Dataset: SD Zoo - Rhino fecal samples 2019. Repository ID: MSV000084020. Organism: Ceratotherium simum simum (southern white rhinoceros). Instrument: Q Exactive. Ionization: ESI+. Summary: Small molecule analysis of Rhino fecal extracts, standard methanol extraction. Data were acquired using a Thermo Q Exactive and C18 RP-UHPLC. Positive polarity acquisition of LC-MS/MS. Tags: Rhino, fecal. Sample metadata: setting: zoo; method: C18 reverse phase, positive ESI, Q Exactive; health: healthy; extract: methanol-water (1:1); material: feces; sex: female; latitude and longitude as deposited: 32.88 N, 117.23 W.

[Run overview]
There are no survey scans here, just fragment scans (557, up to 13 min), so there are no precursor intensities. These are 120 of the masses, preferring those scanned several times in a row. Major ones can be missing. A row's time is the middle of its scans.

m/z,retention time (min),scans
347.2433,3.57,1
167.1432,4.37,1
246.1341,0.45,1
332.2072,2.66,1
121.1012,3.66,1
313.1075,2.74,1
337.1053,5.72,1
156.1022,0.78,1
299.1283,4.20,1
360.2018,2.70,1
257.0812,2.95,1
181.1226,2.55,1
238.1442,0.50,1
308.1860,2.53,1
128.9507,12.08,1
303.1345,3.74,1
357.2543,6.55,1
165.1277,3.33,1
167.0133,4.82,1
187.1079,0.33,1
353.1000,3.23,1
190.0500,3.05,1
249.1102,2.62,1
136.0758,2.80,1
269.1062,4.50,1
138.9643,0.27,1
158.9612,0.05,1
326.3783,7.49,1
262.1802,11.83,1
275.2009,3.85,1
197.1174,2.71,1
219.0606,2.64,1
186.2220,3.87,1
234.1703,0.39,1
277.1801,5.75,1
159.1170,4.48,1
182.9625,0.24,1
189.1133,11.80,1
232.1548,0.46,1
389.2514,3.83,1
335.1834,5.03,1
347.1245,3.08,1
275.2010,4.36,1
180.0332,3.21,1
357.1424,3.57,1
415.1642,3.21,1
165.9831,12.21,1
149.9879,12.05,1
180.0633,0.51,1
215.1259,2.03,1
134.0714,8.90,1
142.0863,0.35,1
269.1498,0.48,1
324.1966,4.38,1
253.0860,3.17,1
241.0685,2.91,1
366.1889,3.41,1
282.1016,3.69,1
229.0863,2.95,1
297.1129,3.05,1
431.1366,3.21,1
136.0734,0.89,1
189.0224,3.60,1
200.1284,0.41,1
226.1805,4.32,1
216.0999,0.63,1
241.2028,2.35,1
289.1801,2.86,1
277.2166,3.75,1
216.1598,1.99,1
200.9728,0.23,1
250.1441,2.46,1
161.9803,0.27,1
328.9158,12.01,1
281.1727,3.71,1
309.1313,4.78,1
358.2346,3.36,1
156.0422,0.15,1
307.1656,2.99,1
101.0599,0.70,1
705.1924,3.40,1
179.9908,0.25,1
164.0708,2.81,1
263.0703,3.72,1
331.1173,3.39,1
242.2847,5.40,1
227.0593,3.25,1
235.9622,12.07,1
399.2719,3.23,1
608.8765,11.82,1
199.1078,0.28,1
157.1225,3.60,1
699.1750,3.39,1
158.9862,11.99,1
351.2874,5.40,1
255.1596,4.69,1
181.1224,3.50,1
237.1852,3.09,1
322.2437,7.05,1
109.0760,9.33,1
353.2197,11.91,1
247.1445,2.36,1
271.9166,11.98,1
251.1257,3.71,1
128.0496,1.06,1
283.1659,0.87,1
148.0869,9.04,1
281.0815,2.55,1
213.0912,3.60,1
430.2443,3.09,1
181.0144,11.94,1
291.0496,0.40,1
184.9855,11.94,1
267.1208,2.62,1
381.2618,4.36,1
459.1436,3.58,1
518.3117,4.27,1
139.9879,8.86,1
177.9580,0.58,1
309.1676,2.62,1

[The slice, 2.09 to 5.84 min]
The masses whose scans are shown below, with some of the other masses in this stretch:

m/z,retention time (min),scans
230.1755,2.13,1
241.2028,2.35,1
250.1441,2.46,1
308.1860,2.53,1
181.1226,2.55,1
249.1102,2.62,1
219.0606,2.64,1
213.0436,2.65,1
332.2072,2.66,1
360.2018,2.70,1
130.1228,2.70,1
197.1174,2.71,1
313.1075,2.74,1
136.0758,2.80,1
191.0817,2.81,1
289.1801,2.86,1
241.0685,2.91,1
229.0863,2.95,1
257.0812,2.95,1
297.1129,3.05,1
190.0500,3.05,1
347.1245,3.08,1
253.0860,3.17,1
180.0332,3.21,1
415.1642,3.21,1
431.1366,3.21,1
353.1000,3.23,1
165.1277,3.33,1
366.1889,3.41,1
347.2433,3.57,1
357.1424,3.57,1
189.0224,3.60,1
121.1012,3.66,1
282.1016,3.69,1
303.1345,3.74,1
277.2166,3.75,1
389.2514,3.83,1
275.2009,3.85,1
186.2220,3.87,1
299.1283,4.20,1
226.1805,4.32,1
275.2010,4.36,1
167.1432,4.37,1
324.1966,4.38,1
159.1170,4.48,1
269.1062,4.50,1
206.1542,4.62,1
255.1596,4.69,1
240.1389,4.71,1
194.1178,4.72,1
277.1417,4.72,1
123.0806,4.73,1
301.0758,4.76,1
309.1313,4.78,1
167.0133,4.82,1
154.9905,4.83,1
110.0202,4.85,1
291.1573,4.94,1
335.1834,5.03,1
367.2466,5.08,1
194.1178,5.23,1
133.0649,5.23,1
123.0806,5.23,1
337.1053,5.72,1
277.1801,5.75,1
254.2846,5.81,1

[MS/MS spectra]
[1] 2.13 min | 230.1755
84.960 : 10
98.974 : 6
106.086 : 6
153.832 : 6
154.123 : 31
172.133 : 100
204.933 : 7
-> Likely formula C12H23NO3 ([M+H]+, ion C12H24NO3+).
Annotated peaks:
  106.086 C4H12NO2+
  154.123 C9H16NO+
  172.133 C9H18NO2+

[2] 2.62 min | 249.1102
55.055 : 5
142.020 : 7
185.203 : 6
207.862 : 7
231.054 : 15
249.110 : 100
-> Ion formula probably C12H18NaO4+.

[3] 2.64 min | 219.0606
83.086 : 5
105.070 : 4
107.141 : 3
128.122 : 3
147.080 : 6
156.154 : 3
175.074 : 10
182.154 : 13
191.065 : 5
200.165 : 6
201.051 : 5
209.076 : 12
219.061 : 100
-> Neutral losses: H2O to 201.051, CO to 191.065.

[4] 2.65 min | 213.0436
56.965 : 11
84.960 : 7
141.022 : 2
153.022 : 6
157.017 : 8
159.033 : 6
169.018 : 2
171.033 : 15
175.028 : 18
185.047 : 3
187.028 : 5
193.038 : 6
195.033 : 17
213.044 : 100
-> Probably not a sample metabolite as such: calcium adduct ion, CaC8H13O4+.

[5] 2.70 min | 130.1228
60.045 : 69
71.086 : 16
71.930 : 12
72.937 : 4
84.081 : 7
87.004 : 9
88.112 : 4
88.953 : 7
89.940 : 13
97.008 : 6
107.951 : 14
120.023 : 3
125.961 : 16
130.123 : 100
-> Likely formula C7H15NO ([M+H]+, ion C7H16NO+).
Annotated peaks:
  60.045 C2H6NO+
  71.086 C5H11+
  84.081 C5H10N+
  88.112 C5H14N+
  130.123 precursor
Ranked candidates for C7H15NO [M+H]+:
  N-pentylacetamide, CCCCCNC(C)=O: 0.21
  none of these: 0.79

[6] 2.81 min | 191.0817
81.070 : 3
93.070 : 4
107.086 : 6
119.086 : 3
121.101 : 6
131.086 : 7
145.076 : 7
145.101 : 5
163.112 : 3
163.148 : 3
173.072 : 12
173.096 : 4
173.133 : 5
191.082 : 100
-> Ion formula C10H11N2O2+; adduct and structure open.
Annotated peaks:
  81.070 C6H9+
  93.070 C7H9+
  107.086 C8H11+
  119.086 C9H11+
  145.076 C9H9N2+
  173.072 C10H9N2O+
  191.082 precursor

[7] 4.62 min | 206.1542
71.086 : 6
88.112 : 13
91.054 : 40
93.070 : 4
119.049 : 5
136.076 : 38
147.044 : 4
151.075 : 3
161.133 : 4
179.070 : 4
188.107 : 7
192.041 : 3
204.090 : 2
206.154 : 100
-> Likely formula C13H19NO ([M+H]+, ion C13H20NO+).
Annotated peaks:
  71.086 C5H11+
  88.112 C5H14N+
  91.054 C7H7+
  93.070 C7H9+
  119.049 C8H7O+
  136.076 C8H10NO+
  161.133 C12H17+
  206.154 precursor
Ranked candidates for C13H19NO [M+H]+:
  N-pentyl-2-phenylacetamide, CCCCCNC(=O)Cc1ccccc1: 0.09
  N-(2-methylbutyl)-2-phenylacetamide, CCC(C)CNC(=O)Cc1ccccc1: 0.07
  none of these: 0.84

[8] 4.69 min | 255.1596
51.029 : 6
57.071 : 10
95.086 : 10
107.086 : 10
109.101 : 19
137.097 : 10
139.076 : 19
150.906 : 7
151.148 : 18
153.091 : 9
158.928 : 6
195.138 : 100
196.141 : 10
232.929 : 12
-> Likely formula C14H22O4 ([M+H]+, ion C14H23O4+).
Annotated peaks:
  57.071 C4H9+
  95.086 C7H11+
  107.086 C8H11+
  109.101 C8H13+
  137.097 C9H13O+
  139.076 C8H11O2+
  151.148 C11H19+
  153.091 C9H13O2+
  195.138 C12H19O2+

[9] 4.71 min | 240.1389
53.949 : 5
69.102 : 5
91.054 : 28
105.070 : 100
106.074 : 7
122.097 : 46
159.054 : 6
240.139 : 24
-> Likely 2-phenyl-N-(2-phenylethyl)acetamide, O=C(Cc1ccccc1)NCCc1ccccc1 (C16H17NO, [M+H]+).
Annotated peaks:
  91.054 C7H7+ benzyl/tropylium
  105.070 C8H9+
  122.097 C8H12N+
  240.139 precursor
Ranked candidates for C16H17NO [M+H]+:
  2-phenyl-N-(2-phenylethyl)acetamide, O=C(Cc1ccccc1)NCCc1ccccc1: 0.72
  none of these: 0.28

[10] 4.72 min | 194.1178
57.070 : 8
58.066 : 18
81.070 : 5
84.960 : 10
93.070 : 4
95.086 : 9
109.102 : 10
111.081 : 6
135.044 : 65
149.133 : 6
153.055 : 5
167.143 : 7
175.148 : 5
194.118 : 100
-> Likely formula C11H16NO2 ([M]+, ion C11H16NO2+).
Annotated peaks:
  57.070 C4H9+
  58.066 C3H8N+
  81.070 C6H9+
  93.070 C7H9+
  95.086 C7H11+
  109.102 C8H13+
  111.081 C7H11O+
  135.044 C8H7O2+
  194.118 precursor
Ranked candidates for C11H16NO2 [M]+:
  (4-carboxyphenyl)methyl-trimethylazanium, C[N+](C)(C)Cc1ccc(C(=O)O)cc1: 0.46
  none of these: 0.54

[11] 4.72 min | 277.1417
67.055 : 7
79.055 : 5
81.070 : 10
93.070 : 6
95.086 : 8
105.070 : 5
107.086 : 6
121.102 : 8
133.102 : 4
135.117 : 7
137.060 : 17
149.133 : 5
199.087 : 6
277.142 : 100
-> Elutes with scan 8, and together they fit one molecule, C14H22O4, as [M+H]+ there and [M+Na]+ here. The ion is then C14H22NaO4+.
Annotated peaks:
  67.055 C5H7+
  79.055 C6H7+
  81.070 C6H9+
  93.070 C7H9+
  95.086 C7H11+
  105.070 C8H9+
  107.086 C8H11+
  121.102 C9H13+
  133.102 C10H13+
  135.117 C10H15+
  137.060 C8H9O2+
  149.133 C11H17+
  277.142 precursor

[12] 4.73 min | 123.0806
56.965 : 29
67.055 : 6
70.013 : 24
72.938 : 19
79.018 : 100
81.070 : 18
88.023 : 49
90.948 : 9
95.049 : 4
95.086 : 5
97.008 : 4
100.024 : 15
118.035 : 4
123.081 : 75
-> Likely formula C8H10O ([M+H]+, ion C8H11O+).

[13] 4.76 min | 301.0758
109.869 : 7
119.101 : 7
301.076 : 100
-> Ion formula probably C18H15NaOP+. Another ion of the same compound would help confirm this.

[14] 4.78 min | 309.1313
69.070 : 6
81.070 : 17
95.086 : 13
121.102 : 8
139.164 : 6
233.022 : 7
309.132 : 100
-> Ion formula probably C14H22NaO6+. This scan alone may not settle the call.
Annotated peaks:
  69.070 C5H9+
  81.070 C6H9+
  95.086 C7H11+
  121.102 C9H13+
  309.132 precursor

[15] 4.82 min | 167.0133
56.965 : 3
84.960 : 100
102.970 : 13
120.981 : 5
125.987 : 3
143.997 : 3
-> Likely inorganic or metal-containing ion.

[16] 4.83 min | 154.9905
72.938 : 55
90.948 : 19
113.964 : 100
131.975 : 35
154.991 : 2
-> Likely inorganic or metal-containing ion.

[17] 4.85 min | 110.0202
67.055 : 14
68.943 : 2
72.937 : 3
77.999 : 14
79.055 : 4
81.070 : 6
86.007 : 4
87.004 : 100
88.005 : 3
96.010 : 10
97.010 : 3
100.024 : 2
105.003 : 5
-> Not annotated.

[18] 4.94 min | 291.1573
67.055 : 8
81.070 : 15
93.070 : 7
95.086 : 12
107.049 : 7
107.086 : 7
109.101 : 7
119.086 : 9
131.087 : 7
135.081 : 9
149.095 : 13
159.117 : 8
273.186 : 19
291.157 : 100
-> Likely formula C15H24O4 ([M+Na]+, ion C15H24NaO4+).
Annotated peaks:
  67.055 C5H7+
  81.070 C6H9+
  93.070 C7H9+
  95.086 C7H11+
  107.049 C7H7O+
  107.086 C8H11+
  109.101 C8H13+
  119.086 C9H11+
  131.087 C10H11+
  135.081 C9H11O+
  149.095 C10H13O+
  159.117 C12H15+
  291.157 precursor

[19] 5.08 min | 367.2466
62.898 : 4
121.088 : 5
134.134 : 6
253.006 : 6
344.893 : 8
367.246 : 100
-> Ion formula probably C19H36NaO5+. This scan alone may not settle the call.

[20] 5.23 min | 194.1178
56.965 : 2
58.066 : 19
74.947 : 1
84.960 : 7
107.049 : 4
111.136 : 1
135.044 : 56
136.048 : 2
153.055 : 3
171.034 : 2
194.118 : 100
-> [M]+ of C11H16NO2; best candidate, uncertain: (4-carboxyphenyl)methyl-trimethylazanium, C[N+](C)(C)Cc1ccc(C(=O)O)cc1.
Annotated peaks:
  58.066 C3H8N+
  107.049 C7H7O+
  135.044 C8H7O2+
  194.118 precursor
Ranked candidates for C11H16NO2 [M]+:
  (4-carboxyphenyl)methyl-trimethylazanium, C[N+](C)(C)Cc1ccc(C(=O)O)cc1: 0.57
  (3-carboxyphenyl)methyl-trimethylazanium, C[N+](C)(C)Cc1cccc(C(=O)O)c1: 0.06
  none of these: 0.37

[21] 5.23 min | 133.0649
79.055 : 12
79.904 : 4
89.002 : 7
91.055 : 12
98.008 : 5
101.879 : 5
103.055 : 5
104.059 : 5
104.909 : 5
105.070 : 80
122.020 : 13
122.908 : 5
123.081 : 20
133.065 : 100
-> Ion formula C9H9O+; adduct and structure open. This scan alone may not settle the call.
Annotated peaks:
  79.055 C6H7+
  91.055 C7H7+
  103.055 C8H7+
  105.070 C8H9+
  133.065 precursor

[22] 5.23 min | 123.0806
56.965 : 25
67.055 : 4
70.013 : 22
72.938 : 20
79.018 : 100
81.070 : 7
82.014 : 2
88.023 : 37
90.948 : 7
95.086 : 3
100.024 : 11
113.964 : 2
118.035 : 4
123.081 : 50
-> Likely formula C8H10O ([M+H]+, ion C8H11O+).

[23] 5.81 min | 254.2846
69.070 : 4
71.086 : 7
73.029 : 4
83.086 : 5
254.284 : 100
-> Ion formula C17H36N+; adduct and structure open.
Annotated peaks:
  69.070 C5H9+
  71.086 C5H11+
  83.086 C6H11+
  254.284 precursor

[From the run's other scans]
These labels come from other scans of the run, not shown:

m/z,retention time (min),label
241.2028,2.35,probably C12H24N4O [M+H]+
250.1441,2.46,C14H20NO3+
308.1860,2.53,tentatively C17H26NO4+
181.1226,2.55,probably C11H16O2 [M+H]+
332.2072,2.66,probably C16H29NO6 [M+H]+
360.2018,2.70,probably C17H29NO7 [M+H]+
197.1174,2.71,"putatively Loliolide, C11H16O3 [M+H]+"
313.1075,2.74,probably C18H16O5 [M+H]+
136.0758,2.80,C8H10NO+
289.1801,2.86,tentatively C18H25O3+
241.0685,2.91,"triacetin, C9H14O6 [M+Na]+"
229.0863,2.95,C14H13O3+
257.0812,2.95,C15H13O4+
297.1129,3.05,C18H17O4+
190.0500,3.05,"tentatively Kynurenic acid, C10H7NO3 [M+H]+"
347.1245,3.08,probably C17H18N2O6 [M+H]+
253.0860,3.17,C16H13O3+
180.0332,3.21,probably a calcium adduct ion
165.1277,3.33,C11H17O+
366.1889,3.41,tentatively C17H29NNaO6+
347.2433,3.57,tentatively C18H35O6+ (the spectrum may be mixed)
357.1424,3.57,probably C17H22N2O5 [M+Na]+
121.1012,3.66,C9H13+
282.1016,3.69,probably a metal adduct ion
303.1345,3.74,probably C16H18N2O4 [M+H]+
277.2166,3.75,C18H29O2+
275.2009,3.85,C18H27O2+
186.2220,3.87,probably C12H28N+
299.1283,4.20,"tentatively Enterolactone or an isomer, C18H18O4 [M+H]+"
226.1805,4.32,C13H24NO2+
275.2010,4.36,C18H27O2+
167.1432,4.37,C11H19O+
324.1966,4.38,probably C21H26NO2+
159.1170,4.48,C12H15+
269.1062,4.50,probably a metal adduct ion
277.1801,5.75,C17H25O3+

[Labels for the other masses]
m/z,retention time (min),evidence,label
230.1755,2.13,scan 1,probably C12H23NO3 [M+H]+
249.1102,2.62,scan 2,tentatively C12H18NaO4+
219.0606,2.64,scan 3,unknown
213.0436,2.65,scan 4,probably a calcium adduct ion
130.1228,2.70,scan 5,probably C7H15NO [M+H]+
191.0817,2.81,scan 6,C10H11N2O2+
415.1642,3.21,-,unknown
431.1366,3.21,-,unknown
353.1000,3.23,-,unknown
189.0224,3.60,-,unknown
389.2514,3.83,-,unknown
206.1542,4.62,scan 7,probably C13H19NO [M+H]+
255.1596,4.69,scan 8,probably C14H22O4 [M+H]+
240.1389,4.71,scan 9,"likely 2-phenyl-N-(2-phenylethyl)acetamide, C16H17NO [M+H]+"
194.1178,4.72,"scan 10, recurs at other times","probably C11H16NO2 [M]+ (perhaps background, or a peak's tail)"
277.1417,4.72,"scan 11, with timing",probably [M+Na]+ of the molecule that gives 255.1596 (C14H22O4)
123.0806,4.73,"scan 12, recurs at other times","probably C8H10O [M+H]+ (perhaps background, or a peak's tail)"
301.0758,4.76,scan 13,tentatively C18H15NaOP+
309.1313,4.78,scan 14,tentatively C14H22NaO6+
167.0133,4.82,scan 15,probably an inorganic or metal-containing ion
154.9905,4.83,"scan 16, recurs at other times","probably an inorganic or metal-containing ion (perhaps background, or a peak's tail)"
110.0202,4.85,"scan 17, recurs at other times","unknown (perhaps background, or a peak's tail)"
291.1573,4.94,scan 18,probably C15H24O4 [M+Na]+
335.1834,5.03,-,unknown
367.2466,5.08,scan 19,tentatively C19H36NaO5+
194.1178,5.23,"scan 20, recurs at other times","tentatively (4-carboxyphenyl)methyl-trimethylazanium, C11H16NO2 [M]+, usually a lab contaminant (perhaps background, or a peak's tail)"
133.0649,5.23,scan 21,probably C9H9O+
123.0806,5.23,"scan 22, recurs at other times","probably C8H10O [M+H]+ (perhaps background, or a peak's tail)"
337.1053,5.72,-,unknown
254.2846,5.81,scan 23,C17H36N+

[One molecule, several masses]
- At 4.69 min, 2 masses probably come from one molecule, C14H22O4: 255.1596 [M+H]+ and 277.1417 [M+Na]+.